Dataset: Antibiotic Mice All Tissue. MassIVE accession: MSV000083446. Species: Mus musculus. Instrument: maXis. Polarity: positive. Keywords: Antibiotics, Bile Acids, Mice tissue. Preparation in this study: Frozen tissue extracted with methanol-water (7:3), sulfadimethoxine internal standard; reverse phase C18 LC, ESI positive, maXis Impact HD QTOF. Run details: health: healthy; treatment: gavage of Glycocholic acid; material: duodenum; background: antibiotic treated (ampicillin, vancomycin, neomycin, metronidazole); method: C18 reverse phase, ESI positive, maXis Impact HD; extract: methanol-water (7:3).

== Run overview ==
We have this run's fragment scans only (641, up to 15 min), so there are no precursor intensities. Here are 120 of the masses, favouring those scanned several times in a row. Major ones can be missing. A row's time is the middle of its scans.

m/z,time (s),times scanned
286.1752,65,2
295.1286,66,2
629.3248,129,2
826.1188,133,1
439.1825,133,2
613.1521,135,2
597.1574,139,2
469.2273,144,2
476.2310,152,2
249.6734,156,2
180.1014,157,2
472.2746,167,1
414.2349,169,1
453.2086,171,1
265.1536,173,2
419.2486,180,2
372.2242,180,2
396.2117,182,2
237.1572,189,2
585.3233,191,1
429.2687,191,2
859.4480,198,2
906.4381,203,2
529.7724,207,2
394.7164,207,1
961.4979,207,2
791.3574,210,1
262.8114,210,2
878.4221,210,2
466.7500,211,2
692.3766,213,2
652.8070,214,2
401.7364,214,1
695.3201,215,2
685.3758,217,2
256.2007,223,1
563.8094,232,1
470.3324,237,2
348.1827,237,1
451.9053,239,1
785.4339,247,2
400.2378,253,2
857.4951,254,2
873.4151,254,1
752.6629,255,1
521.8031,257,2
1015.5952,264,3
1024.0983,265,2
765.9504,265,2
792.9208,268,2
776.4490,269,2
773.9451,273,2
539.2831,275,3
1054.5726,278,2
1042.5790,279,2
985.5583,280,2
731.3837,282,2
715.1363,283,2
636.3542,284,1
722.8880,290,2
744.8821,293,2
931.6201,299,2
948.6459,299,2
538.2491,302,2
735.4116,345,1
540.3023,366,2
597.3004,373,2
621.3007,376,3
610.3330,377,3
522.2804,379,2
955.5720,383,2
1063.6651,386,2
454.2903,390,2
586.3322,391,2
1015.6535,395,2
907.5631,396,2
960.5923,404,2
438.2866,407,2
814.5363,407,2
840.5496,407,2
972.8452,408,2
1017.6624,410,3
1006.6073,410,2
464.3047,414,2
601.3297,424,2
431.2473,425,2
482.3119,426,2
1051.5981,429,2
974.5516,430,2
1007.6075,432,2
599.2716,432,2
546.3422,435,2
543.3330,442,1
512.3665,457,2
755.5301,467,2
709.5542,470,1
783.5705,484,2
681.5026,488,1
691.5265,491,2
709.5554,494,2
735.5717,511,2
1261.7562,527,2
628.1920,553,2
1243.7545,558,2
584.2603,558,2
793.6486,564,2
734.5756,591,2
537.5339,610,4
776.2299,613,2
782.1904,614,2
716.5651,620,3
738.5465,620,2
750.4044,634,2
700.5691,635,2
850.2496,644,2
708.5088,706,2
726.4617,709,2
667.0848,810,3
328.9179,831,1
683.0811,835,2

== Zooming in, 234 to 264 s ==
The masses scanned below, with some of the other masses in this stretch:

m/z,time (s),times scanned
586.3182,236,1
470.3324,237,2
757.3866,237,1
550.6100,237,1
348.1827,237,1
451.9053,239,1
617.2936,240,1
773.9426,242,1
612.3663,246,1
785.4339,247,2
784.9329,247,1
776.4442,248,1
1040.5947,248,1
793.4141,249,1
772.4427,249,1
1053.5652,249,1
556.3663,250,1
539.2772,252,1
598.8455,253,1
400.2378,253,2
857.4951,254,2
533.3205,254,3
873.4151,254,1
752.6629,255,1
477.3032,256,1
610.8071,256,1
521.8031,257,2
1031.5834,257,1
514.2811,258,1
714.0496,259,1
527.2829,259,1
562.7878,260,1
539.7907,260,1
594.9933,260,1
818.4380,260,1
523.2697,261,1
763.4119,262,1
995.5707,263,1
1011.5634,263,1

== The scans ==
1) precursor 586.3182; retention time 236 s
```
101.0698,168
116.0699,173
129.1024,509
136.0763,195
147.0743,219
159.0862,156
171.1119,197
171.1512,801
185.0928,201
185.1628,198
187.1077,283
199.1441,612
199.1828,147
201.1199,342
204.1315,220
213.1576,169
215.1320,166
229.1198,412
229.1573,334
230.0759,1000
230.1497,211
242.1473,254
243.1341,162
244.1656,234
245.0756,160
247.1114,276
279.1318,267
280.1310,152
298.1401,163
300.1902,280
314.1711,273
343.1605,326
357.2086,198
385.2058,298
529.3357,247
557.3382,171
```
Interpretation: By mass alone: 136.0763 C8H10NO+, 129.1024 C6H13N2O+, 116.0699 C5H10NO2+, 101.0698 C4H9N2O+. Often a marker: 136.0763 (tyrosine immonium); isomers are possible.

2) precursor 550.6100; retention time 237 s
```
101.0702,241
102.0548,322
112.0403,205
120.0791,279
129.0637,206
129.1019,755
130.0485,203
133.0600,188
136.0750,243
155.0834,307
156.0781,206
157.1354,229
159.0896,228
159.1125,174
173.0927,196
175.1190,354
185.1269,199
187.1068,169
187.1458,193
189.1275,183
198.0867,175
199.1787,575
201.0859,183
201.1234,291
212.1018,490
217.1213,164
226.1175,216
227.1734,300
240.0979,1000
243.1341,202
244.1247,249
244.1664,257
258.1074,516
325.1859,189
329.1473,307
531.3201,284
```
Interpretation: By mass alone: 102.0548 C4H8NO2+, 101.0702 C4H9N2O+.

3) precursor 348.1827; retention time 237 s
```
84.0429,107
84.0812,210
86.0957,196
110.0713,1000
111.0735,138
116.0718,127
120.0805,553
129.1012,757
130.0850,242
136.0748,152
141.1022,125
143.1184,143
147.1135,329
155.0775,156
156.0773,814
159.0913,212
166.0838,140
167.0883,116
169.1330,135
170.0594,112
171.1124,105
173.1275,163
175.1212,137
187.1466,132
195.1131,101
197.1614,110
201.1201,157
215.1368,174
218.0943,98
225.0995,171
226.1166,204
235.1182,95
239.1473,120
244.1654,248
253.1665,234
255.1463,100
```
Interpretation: By mass alone: 143.1184 C7H15N2O+, 120.0805 C8H10N+, 86.0957 C5H12N+, 84.0812 C5H10N+. Often a marker: 120.0805 (phenylalanine immonium), 86.0957 (leucine or isoleucine immonium), 84.0812 (lysine or pipecolate immonium); isomers are possible.

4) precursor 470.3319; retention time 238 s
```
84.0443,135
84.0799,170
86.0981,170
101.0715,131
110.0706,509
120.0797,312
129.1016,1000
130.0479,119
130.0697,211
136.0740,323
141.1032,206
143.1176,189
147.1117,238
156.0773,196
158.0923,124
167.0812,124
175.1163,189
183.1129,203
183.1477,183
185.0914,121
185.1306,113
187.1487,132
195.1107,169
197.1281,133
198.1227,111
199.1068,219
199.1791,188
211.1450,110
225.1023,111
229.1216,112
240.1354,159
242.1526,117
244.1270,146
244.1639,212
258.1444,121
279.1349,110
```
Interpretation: By mass alone: 101.0715 C4H9N2O+, 84.0799 C5H10N+, 84.0443 C4H6NO+. Often a marker: 84.0799 (lysine or pipecolate immonium); isomers are possible.

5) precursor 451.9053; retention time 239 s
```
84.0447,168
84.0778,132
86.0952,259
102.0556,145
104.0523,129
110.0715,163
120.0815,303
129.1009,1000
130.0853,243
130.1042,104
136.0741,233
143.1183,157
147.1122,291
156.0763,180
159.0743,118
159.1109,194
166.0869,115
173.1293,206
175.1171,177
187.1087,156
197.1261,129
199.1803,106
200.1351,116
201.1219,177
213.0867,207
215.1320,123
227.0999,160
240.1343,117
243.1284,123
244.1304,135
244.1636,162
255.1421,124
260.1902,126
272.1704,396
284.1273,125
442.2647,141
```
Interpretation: By mass alone: 143.1183 C7H15N2O+, 102.0556 C4H8NO2+, 86.0952 C5H12N+, 84.0447 C4H6NO+. Often a marker: 86.0952 (leucine or isoleucine immonium), 84.0447 (glutamate or glutamine fragment); isomers are possible.

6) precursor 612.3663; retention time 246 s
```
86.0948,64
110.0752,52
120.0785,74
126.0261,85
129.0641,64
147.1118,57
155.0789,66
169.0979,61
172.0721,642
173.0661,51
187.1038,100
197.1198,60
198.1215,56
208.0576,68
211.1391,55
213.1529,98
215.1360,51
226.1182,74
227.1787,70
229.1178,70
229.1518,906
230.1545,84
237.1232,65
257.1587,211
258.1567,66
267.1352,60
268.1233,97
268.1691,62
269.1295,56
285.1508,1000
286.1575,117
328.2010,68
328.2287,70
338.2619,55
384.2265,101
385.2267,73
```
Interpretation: Peaks explained: 268.1233 C7H18N5O6+, 257.1587 C11H21N4O3+, 226.1182 C10H16N3O3+. Likely formula C28H49N7O8 ([M+H]+, ion C28H50N7O8+). (p = 0.86)

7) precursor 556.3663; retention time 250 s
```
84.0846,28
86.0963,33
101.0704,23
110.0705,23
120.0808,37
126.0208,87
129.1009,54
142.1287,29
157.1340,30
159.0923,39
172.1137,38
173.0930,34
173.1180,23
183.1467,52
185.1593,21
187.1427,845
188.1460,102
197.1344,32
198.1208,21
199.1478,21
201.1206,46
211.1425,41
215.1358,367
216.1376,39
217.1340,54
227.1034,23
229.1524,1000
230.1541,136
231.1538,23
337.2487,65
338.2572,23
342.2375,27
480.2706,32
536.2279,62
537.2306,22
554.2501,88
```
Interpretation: Likely formula C27H49N5O7 ([M+H]+, ion C27H50N5O7+). (p = 0.96)

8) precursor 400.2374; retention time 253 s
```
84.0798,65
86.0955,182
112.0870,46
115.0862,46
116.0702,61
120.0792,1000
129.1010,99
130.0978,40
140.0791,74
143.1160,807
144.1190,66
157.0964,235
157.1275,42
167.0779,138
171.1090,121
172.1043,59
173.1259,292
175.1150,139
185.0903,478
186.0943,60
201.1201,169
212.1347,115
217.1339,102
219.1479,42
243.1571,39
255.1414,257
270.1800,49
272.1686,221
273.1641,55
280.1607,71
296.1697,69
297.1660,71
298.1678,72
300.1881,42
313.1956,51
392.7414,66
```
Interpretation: By mass alone: 116.0702 C5H10NO2+, 86.0955 C5H12N+, 84.0798 C5H10N+. Often a marker: 86.0955 (leucine or isoleucine immonium); isomers are possible.

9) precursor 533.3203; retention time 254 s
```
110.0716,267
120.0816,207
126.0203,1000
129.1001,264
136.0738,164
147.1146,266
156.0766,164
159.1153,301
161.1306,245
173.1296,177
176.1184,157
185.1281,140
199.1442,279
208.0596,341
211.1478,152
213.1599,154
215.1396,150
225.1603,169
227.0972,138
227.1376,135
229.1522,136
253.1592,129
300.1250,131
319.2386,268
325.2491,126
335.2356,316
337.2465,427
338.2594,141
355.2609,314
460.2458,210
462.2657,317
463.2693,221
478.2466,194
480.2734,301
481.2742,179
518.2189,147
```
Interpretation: Tentatively Taurocholic acid, CC(CCC(=O)NCCS(=O)(=O)O)C1CCC2C3C(O)CC4CC(O)CCC4(C)C3CC(O)C12C or a related isomer (C26H45NO7S, [M+NH4]+). (p = 0.59)

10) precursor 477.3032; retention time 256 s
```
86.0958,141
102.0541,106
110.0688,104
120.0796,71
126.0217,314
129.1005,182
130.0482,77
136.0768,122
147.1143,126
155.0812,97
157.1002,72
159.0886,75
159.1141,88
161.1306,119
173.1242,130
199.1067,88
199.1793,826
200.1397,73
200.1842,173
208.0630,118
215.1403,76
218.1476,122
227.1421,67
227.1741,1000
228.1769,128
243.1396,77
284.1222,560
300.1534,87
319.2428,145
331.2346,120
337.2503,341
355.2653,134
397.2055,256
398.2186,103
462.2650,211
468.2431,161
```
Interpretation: By mass alone: 157.1002 C12H13+, 102.0541 C4H8NO2+, 86.0958 C5H12N+.

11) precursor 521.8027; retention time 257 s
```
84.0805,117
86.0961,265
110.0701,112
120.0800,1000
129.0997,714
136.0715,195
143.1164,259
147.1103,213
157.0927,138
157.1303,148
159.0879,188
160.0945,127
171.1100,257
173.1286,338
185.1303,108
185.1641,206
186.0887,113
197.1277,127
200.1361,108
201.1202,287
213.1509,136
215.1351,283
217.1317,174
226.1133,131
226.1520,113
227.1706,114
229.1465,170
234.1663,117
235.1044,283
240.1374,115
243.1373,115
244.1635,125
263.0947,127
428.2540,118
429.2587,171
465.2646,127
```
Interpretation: By mass alone: 120.0800 C8H10N+, 86.0961 C5H12N+, 84.0805 C5H10N+. Often a marker: 120.0800 (phenylalanine immonium), 86.0961 (leucine or isoleucine immonium); isomers are possible.

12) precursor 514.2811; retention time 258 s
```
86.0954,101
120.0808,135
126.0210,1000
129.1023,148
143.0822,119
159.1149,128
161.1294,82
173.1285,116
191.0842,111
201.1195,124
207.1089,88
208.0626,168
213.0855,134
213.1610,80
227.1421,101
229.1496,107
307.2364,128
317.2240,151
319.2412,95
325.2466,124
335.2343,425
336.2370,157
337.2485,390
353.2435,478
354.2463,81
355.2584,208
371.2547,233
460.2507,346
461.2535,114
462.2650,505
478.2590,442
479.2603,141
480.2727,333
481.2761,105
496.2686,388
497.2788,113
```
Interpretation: Likely formula C26H43NO7S ([M+H]+, ion C26H44NO7S+). (p = 0.85). Likely class: Steroids and steroid derivatives.
Structure candidates for C26H43NO7S [M+H]+, most likely first: CC(CCC(=O)NCCS(=O)(=O)O)C1CCC2C3C(=O)C(O)C4CC(O)CCC4(C)C3CCC12C (in silico), p=0.12 | 7-oxo-taurodeoxycholate, CC(CCC(=O)NCCS(=O)(=O)O)C1CCC2C3C(=O)CC4CC(O)CCC4(C)C3CC(O)C12C, p=0.05 | something else, p=0.83

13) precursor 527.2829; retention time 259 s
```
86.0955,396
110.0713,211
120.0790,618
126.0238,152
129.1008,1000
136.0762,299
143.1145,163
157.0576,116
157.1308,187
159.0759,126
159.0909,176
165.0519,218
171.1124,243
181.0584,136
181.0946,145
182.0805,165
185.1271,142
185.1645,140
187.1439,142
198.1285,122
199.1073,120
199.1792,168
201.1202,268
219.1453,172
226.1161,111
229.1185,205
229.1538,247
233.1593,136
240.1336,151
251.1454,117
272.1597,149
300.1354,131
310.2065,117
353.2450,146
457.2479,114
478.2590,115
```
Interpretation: By mass alone: 136.0762 C8H10NO+, 86.0955 C5H12N+. Often a marker: 136.0762 (tyrosine immonium), 86.0955 (leucine or isoleucine immonium); isomers are possible.

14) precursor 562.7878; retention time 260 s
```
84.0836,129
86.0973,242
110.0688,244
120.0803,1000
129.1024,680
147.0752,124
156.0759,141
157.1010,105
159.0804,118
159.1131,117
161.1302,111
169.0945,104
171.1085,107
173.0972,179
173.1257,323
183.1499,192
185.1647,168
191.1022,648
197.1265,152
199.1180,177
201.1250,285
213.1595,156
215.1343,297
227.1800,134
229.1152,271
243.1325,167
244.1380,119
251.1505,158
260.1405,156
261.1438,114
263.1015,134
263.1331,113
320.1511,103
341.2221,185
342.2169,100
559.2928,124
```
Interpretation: By mass alone: 157.1010 C12H13+, 147.0752 C5H11N2O3+, 120.0803 C8H10N+, 86.0973 C5H12N+. Often a marker: 120.0803 (phenylalanine immonium), 86.0973 (leucine or isoleucine immonium); isomers are possible.

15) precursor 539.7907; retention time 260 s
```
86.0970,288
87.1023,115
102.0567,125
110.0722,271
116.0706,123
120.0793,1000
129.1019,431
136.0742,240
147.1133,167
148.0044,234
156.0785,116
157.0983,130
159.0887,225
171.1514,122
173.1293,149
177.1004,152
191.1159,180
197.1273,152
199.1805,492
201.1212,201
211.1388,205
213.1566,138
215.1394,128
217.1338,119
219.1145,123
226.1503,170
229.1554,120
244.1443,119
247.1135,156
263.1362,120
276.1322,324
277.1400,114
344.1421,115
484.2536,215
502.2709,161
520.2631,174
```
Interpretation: By mass alone: 116.0706 C5H10NO2+, 86.0970 C5H12N+. Often a marker: 86.0970 (leucine or isoleucine immonium); isomers are possible.

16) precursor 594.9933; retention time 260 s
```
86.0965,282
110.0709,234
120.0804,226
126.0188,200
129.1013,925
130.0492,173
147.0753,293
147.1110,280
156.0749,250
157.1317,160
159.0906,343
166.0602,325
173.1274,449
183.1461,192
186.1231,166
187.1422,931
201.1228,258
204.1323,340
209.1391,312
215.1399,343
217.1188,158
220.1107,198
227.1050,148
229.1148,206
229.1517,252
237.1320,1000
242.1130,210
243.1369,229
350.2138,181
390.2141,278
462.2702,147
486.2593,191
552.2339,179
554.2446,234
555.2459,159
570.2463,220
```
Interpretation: By mass alone: 147.1110 C6H15N2O2+, 130.0492 C5H8NO3+, 126.0188 C5H4NO3+, 120.0804 C8H10N+, 86.0965 C5H12N+. Often a marker: 120.0804 (phenylalanine immonium), 86.0965 (leucine or isoleucine immonium); isomers are possible.

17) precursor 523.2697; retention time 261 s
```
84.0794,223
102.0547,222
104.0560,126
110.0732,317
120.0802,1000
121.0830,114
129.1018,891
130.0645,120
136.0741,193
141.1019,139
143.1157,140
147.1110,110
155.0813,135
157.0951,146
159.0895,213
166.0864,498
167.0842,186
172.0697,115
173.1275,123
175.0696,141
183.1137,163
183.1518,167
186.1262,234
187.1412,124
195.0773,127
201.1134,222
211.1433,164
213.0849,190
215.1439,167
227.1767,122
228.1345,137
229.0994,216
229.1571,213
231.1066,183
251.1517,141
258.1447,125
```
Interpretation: By mass alone: 172.0697 C6H10N3O3+, 130.0645 C9H8N+, 120.0802 C8H10N+, 102.0547 C4H8NO2+, 84.0794 C5H10N+. Often a marker: 120.0802 (phenylalanine immonium), 84.0794 (lysine or pipecolate immonium); isomers are possible.

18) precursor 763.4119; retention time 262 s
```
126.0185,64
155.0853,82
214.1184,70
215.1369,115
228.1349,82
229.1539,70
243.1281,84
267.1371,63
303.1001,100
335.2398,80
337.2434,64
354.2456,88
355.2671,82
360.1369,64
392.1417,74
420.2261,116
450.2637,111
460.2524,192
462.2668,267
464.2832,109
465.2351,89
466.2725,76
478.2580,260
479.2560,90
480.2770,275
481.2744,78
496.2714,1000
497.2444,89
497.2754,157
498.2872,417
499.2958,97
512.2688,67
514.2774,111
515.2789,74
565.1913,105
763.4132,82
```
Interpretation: By mass alone: 155.0853 C12H11+, 126.0185 C5H4NO3+.

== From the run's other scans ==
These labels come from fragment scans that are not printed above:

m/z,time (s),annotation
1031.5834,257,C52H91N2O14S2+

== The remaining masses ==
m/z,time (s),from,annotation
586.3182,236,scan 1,unknown
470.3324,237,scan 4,unknown
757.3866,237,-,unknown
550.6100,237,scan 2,unknown
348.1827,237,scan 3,unknown
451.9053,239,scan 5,unknown
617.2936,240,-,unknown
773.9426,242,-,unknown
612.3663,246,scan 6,probably C28H49N7O8 [M+H]+
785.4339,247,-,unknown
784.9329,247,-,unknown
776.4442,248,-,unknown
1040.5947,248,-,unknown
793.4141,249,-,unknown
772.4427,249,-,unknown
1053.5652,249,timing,probably [2M+Na]+ of the molecule that gives 533.3205 (tentatively Taurocholic acid or an isomer)
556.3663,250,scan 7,probably C27H49N5O7 [M+H]+
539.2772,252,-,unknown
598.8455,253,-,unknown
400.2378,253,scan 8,unknown
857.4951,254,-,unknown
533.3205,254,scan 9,"tentatively Taurocholic acid or an isomer, C26H45NO7S [M+NH4]+"
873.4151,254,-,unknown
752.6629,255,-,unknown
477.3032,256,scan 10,unknown
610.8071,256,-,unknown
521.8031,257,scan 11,unknown
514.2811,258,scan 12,probably C26H43NO7S [M+H]+
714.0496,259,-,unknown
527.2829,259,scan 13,unknown
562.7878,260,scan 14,unknown
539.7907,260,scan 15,unknown
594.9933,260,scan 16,unknown
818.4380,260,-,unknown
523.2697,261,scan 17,unknown
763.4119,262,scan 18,unknown
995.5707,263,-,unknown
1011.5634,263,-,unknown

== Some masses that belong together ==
- At 254 s, 2 masses probably come from one molecule, tentatively Taurocholic acid or an isomer (C26H45NO7S): 533.3205 [M+NH4]+ and 1053.5652 [2M+Na]+.